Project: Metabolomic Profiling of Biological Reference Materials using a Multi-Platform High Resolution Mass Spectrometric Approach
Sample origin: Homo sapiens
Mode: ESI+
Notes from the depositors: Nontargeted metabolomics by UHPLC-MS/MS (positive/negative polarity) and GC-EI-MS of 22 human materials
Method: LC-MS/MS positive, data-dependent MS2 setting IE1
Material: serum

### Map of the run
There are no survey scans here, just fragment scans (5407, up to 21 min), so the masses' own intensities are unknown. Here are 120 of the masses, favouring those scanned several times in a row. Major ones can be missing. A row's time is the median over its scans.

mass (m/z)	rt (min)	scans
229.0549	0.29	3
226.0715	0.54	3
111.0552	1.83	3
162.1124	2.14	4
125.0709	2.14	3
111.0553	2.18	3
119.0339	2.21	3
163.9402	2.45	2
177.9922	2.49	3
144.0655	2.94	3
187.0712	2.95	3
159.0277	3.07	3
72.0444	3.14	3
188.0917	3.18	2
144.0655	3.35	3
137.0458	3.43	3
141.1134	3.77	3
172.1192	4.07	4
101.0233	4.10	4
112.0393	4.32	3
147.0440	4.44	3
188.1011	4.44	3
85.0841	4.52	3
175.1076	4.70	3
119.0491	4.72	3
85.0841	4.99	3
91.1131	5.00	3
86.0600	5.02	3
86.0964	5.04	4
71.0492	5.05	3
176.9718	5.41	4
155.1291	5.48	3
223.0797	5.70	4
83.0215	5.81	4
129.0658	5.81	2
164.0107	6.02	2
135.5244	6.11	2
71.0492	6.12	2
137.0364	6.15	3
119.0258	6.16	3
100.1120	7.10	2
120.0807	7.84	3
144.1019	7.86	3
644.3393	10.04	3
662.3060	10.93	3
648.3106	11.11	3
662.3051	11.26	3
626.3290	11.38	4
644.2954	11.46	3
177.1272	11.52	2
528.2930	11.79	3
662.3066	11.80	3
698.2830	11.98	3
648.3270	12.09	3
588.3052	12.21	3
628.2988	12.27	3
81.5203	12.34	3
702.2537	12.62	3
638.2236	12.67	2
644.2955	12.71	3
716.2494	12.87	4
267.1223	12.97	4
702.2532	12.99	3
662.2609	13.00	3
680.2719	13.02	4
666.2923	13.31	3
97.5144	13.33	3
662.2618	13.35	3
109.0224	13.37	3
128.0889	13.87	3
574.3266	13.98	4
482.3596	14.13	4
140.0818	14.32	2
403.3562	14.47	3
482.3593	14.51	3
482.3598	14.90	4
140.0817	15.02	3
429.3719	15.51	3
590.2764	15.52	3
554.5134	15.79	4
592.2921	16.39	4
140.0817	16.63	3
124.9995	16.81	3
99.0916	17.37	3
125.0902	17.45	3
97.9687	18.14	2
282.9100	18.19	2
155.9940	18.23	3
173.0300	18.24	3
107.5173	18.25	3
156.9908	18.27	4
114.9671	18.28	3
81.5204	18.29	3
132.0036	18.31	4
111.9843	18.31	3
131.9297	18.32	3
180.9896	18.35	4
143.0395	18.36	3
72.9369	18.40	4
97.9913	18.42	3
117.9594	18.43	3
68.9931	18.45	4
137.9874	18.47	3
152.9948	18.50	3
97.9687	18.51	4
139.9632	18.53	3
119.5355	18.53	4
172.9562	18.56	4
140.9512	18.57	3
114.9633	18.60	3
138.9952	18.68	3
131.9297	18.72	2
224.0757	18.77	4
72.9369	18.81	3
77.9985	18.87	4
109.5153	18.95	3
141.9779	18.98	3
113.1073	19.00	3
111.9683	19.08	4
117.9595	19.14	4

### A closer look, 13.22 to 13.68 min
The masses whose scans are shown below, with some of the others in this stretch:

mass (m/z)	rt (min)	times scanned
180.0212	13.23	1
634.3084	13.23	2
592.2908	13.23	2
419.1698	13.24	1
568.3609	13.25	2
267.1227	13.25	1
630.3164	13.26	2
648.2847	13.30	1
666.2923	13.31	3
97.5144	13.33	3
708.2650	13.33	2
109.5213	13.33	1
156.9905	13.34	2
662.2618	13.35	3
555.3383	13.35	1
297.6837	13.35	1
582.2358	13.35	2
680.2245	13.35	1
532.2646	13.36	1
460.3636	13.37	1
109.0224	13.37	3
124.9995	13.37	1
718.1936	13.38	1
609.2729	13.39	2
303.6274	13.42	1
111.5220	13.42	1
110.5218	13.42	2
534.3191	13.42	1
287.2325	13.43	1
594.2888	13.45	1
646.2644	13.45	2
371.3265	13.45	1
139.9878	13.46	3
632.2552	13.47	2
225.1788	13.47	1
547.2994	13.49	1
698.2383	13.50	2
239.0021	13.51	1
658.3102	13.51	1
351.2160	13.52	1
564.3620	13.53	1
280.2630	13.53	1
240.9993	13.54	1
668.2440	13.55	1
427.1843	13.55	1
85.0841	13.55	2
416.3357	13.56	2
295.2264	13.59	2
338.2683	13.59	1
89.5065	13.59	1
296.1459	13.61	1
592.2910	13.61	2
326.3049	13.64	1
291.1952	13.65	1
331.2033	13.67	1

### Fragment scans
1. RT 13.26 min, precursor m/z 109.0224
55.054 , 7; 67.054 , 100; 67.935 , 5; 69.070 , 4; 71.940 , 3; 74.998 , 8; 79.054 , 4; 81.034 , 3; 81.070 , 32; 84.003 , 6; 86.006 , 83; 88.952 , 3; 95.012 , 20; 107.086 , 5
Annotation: Unknown.

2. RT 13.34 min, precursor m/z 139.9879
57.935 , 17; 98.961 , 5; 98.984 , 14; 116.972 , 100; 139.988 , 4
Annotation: Reads as inorganic or metal-containing ion.

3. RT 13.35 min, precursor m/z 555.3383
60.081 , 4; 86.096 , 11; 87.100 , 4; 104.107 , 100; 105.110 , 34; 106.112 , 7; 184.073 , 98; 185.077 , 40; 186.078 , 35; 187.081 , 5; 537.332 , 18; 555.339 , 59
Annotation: Small ions: 104.107 C5H14NO+, 86.096 C5H12N+.

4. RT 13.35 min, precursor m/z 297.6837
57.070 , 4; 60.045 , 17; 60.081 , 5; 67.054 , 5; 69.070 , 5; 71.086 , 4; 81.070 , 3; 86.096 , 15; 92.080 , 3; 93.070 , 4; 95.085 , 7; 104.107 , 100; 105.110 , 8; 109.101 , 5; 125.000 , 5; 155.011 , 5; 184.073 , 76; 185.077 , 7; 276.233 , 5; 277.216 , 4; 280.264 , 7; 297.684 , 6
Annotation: Small ions: 95.085 C7H11+, 86.096 C5H12N+, 60.081 C3H10N+, 60.045 C2H6NO+.

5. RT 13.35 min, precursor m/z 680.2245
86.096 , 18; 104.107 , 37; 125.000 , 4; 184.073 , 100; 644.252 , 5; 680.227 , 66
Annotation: Small ions: 104.107 C5H14NO+, 86.096 C5H12N+.

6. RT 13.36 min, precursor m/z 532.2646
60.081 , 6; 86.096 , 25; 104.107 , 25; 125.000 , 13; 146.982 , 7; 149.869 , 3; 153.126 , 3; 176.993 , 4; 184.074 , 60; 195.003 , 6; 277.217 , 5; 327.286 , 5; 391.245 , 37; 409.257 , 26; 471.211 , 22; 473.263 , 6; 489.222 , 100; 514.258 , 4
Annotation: Ion formula probably C23H44NNaO9P+. Likely class: Glycerophospholipids. A better scan would help confirm this.
Assigned peaks:
- m/z 489.222 C21H39NaO9P+ (loss of C2H5N)
- m/z 473.263 C22H43NaO7P+ (loss of CHNO2)
- m/z 471.211 C21H37NaO8P+ (loss of C2H7NO)
- m/z 409.257 C21H38NaO6+
- m/z 391.245 C21H36NaO5+
- m/z 195.003 C3H9NaO6P+
- m/z 176.993 C3H7NaO5P+
- m/z 146.982 C2H5NaO4P+
- m/z 104.107 C5H14NO+
- m/z 86.096 C5H12N+
- m/z 60.081 C3H10N+

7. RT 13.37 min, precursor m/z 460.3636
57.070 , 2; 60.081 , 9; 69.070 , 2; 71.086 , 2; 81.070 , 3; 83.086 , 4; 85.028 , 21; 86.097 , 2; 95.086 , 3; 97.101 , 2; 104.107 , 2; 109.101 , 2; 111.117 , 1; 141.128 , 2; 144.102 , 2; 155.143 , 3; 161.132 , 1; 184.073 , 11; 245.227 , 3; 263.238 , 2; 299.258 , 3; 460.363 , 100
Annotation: Lipid: CAR 18:0;O2 (C25H49NO6, [M+H]+). Only the carbons, unsaturation and extra oxygens of the chain are known.
Assigned peaks:
- m/z 460.363 precursor
- m/z 299.258 C18H35O3+
- m/z 245.227 C18H29+
- m/z 161.132 C12H17+
- m/z 155.143 C10H19O+
- m/z 144.102 C7H14NO2+
- m/z 141.128 C9H17O+
- m/z 111.117 C8H15+
- m/z 109.101 C8H13+
- m/z 104.107 C5H14NO+
- m/z 97.101 C7H13+
- m/z 95.086 C7H11+
- m/z 86.097 C5H12N+
- m/z 85.028 C4H5O2+
- m/z 83.086 C6H11+
- m/z 81.070 C6H9+
- m/z 71.086 C5H11+
- m/z 69.070 C5H9+
- m/z 60.081 C3H10N+
- m/z 57.070 C4H9+

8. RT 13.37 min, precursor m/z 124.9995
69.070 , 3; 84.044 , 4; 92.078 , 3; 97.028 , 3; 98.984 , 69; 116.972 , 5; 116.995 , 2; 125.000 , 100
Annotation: Reads as inorganic or metal-containing ion.

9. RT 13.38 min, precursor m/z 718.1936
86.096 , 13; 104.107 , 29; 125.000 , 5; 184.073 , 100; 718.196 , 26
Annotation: Small ions: 104.107 C5H14NO+, 86.096 C5H12N+.

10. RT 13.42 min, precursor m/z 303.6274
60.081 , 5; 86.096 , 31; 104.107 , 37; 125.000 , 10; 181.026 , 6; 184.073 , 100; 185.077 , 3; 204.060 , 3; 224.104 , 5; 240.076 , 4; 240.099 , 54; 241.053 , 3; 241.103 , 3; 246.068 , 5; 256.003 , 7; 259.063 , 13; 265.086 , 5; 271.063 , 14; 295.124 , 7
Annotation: Small ions: 86.096 C5H12N+, 60.081 C3H10N+.

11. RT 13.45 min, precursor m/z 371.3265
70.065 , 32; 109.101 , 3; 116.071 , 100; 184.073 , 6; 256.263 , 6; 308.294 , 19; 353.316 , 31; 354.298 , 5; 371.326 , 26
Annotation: Ion formula C21H43N2O3+; adduct and structure open. Likely class: Carboxylic acids and derivatives.
Assigned peaks:
- m/z 371.326 precursor
- m/z 353.316 C21H41N2O2+ (loss of H2O)
- m/z 308.294 C20H38NO+ (loss of CH5NO2)
- m/z 256.263 C16H34NO+
- m/z 116.071 C5H10NO2+
- m/z 70.065 C4H8N+

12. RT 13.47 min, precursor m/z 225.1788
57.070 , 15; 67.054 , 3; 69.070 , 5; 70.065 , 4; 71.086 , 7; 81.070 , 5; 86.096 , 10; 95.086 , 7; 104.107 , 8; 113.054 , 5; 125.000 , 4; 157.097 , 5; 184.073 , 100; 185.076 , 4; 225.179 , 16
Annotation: Not annotated.

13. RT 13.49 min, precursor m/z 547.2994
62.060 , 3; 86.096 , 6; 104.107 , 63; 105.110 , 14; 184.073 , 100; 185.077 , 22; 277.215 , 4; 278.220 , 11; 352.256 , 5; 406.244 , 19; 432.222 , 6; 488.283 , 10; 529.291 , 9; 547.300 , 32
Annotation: Small ions: 104.107 C5H14NO+, 86.096 C5H12N+.

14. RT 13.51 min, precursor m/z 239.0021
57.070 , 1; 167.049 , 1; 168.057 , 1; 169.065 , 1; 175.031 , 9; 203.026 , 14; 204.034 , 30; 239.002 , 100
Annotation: Ion formula C12H9Cl2O+; adduct and structure open.
Assigned peaks:
- m/z 239.002 precursor
- m/z 204.034 C12H9ClO+•
- m/z 203.026 C12H8ClO+ (loss of HCl)
- m/z 175.031 C11H8Cl+ (loss of CHClO)

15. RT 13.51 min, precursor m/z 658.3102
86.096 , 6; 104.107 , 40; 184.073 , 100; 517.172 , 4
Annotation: Small ions: 104.107 C5H14NO+, 86.096 C5H12N+.

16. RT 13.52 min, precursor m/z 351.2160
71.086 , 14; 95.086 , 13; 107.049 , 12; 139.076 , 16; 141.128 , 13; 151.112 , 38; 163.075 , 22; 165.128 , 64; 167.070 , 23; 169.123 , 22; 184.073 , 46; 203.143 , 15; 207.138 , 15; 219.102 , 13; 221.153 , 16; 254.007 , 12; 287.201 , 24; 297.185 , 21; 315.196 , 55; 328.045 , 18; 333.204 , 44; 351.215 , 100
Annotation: Level 4: C20H31O5+.
Assigned peaks:
- m/z 351.215 precursor
- m/z 315.196 C20H27O3+ (loss of 2 H2O)
- m/z 297.185 C20H25O2+ (loss of 3 H2O)
- m/z 287.201 C19H27O2+ (loss of CH2O2 + H2O)
- m/z 221.153 C14H21O2+
- m/z 219.102 C13H15O3+
- m/z 207.138 C13H19O2+
- m/z 203.143 C14H19O+
- m/z 169.123 C10H17O2+
- m/z 167.070 C9H11O3+
- m/z 165.128 C11H17O+
- m/z 163.075 C10H11O2+
- m/z 151.112 C10H15O+
- m/z 141.128 C9H17O+
- m/z 139.076 C8H11O2+
- m/z 107.049 C7H7O+
- m/z 95.086 C7H11+
- m/z 71.086 C5H11+

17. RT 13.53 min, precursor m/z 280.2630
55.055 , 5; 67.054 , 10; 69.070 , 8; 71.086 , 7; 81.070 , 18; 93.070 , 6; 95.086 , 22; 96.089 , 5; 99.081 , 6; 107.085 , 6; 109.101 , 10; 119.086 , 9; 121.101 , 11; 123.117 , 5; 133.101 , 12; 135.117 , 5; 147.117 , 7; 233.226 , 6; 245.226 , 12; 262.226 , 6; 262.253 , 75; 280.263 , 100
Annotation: Ion formula C18H34NO+; adduct and structure open.
Assigned peaks:
- m/z 280.263 precursor
- m/z 262.253 C18H32N+ (loss of H2O)
- m/z 245.226 C18H29+ (loss of H2O + NH3)
- m/z 233.226 C17H29+ (loss of CH5NO)
- m/z 147.117 C11H15+
- m/z 135.117 C10H15+
- m/z 133.101 C10H13+
- m/z 123.117 C9H15+
- m/z 121.101 C9H13+
- m/z 119.086 C9H11+
- m/z 109.101 C8H13+
- m/z 107.085 C8H11+
- m/z 99.081 C6H11O+
- m/z 95.086 C7H11+
- m/z 93.070 C7H9+
- m/z 81.070 C6H9+
- m/z 71.086 C5H11+
- m/z 69.070 C5H9+
- m/z 67.054 C5H7+
- m/z 55.055 C4H7+

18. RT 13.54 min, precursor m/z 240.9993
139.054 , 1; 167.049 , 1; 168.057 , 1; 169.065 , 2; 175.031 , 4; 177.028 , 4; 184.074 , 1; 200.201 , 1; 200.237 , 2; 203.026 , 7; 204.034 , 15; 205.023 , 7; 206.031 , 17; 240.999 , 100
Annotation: Ion formula C12H9Cl2O+; adduct and structure open. The selected precursor is its M+2 isotope peak.

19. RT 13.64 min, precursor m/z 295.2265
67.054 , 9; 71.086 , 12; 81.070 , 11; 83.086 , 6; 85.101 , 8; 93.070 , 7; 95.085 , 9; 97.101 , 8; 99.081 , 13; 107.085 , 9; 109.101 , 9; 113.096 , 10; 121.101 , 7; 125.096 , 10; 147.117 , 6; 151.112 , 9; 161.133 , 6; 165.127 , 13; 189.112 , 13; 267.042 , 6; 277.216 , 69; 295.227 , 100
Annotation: Ion formula C18H31O3+; adduct and structure open.
Assigned peaks:
- m/z 295.227 precursor
- m/z 277.216 C18H29O2+ (loss of H2O)
- m/z 165.127 C11H17O+
- m/z 161.133 C12H17+
- m/z 151.112 C10H15O+
- m/z 147.117 C11H15+
- m/z 125.096 C8H13O+
- m/z 121.101 C9H13+
- m/z 113.096 C7H13O+
- m/z 109.101 C8H13+
- m/z 107.085 C8H11+
- m/z 99.081 C6H11O+
- m/z 97.101 C7H13+
- m/z 95.085 C7H11+
- m/z 93.070 C7H9+
- m/z 85.101 C6H13+
- m/z 83.086 C6H11+
- m/z 81.070 C6H9+
- m/z 71.086 C5H11+
- m/z 67.054 C5H7+

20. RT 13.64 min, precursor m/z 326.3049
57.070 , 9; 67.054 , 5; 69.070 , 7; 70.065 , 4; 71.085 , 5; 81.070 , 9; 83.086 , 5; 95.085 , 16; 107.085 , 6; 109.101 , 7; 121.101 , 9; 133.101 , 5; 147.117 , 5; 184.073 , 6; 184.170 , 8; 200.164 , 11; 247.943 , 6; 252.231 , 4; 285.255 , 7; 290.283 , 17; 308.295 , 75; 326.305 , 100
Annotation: Ion formula C20H40NO2+; adduct and structure open.
Assigned peaks:
- m/z 326.305 precursor
- m/z 308.295 C20H38NO+ (loss of H2O)
- m/z 290.283 C20H36N+ (loss of 2 H2O)
- m/z 252.231 C16H30NO+ (loss of C4H10O)
- m/z 200.164 C11H22NO2+
- m/z 184.170 C11H22NO+
- m/z 147.117 C11H15+
- m/z 133.101 C10H13+
- m/z 121.101 C9H13+
- m/z 109.101 C8H13+
- m/z 107.085 C8H11+
- m/z 95.085 C7H11+
- m/z 83.086 C6H11+
- m/z 81.070 C6H9+
- m/z 71.085 C5H11+
- m/z 70.065 C4H8N+
- m/z 69.070 C5H9+
- m/z 67.054 C5H7+
- m/z 57.070 C4H9+

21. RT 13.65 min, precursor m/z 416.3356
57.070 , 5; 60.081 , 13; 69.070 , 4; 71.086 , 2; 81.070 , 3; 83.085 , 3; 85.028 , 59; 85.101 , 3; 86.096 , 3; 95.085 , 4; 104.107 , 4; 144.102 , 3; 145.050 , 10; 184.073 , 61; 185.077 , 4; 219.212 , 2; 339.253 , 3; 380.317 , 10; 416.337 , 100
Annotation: Level 3: CAR 16:0;O | C23H45NO5 | [M+H]+. Only the carbons, unsaturation and extra oxygens of the chain are known.
Assigned peaks:
- m/z 416.337 precursor
- m/z 380.317 C23H42NO3+ (loss of 2 H2O)
- m/z 339.253 C20H35O4+
- m/z 145.050 C6H9O4+
- m/z 144.102 C7H14NO2+
- m/z 104.107 C5H14NO+
- m/z 95.085 C7H11+
- m/z 86.096 C5H12N+
- m/z 85.101 C6H13+
- m/z 85.028 C4H5O2+
- m/z 83.085 C6H11+
- m/z 81.070 C6H9+
- m/z 69.070 C5H9+
- m/z 60.081 C3H10N+
- m/z 57.070 C4H9+

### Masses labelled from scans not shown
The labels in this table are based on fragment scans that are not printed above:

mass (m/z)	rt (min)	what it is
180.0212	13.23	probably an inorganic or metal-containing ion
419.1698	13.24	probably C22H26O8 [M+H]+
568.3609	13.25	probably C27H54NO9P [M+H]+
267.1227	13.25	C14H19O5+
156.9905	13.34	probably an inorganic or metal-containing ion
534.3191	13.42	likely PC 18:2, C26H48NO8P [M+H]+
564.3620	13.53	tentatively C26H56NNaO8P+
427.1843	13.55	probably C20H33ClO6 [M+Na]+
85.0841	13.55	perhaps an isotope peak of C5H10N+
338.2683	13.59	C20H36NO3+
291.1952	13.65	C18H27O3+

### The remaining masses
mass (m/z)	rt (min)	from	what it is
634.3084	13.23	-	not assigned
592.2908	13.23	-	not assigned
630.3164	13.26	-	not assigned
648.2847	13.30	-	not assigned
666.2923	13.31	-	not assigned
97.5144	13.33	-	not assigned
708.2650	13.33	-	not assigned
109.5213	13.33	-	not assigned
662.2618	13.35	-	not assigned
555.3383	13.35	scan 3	not assigned
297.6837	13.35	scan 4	not assigned
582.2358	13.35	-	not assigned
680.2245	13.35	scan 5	not assigned
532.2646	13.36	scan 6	tentatively C23H44NNaO9P+
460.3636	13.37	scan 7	CAR 18:0;O2, C25H49NO6 [M+H]+
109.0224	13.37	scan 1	not assigned
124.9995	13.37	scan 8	probably an inorganic or metal-containing ion
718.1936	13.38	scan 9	not assigned
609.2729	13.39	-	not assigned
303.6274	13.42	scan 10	not assigned
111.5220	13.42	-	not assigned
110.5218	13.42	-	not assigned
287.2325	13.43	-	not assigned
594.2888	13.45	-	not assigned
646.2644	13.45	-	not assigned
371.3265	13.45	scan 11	C21H43N2O3+
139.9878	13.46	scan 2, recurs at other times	probably an inorganic or metal-containing ion (perhaps background, or a peak's tail)
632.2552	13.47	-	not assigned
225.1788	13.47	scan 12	not assigned
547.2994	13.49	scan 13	not assigned
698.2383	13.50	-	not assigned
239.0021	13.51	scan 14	C12H9Cl2O+
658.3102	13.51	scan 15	not assigned
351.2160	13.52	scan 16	C20H31O5+
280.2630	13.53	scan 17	C18H34NO+
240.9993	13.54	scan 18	perhaps an isotope peak of C12H9Cl2O+
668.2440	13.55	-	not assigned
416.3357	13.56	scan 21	CAR 16:0;O, C23H45NO5 [M+H]+
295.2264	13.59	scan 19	C18H31O3+
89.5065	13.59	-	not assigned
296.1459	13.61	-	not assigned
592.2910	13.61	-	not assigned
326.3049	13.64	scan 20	C20H40NO2+
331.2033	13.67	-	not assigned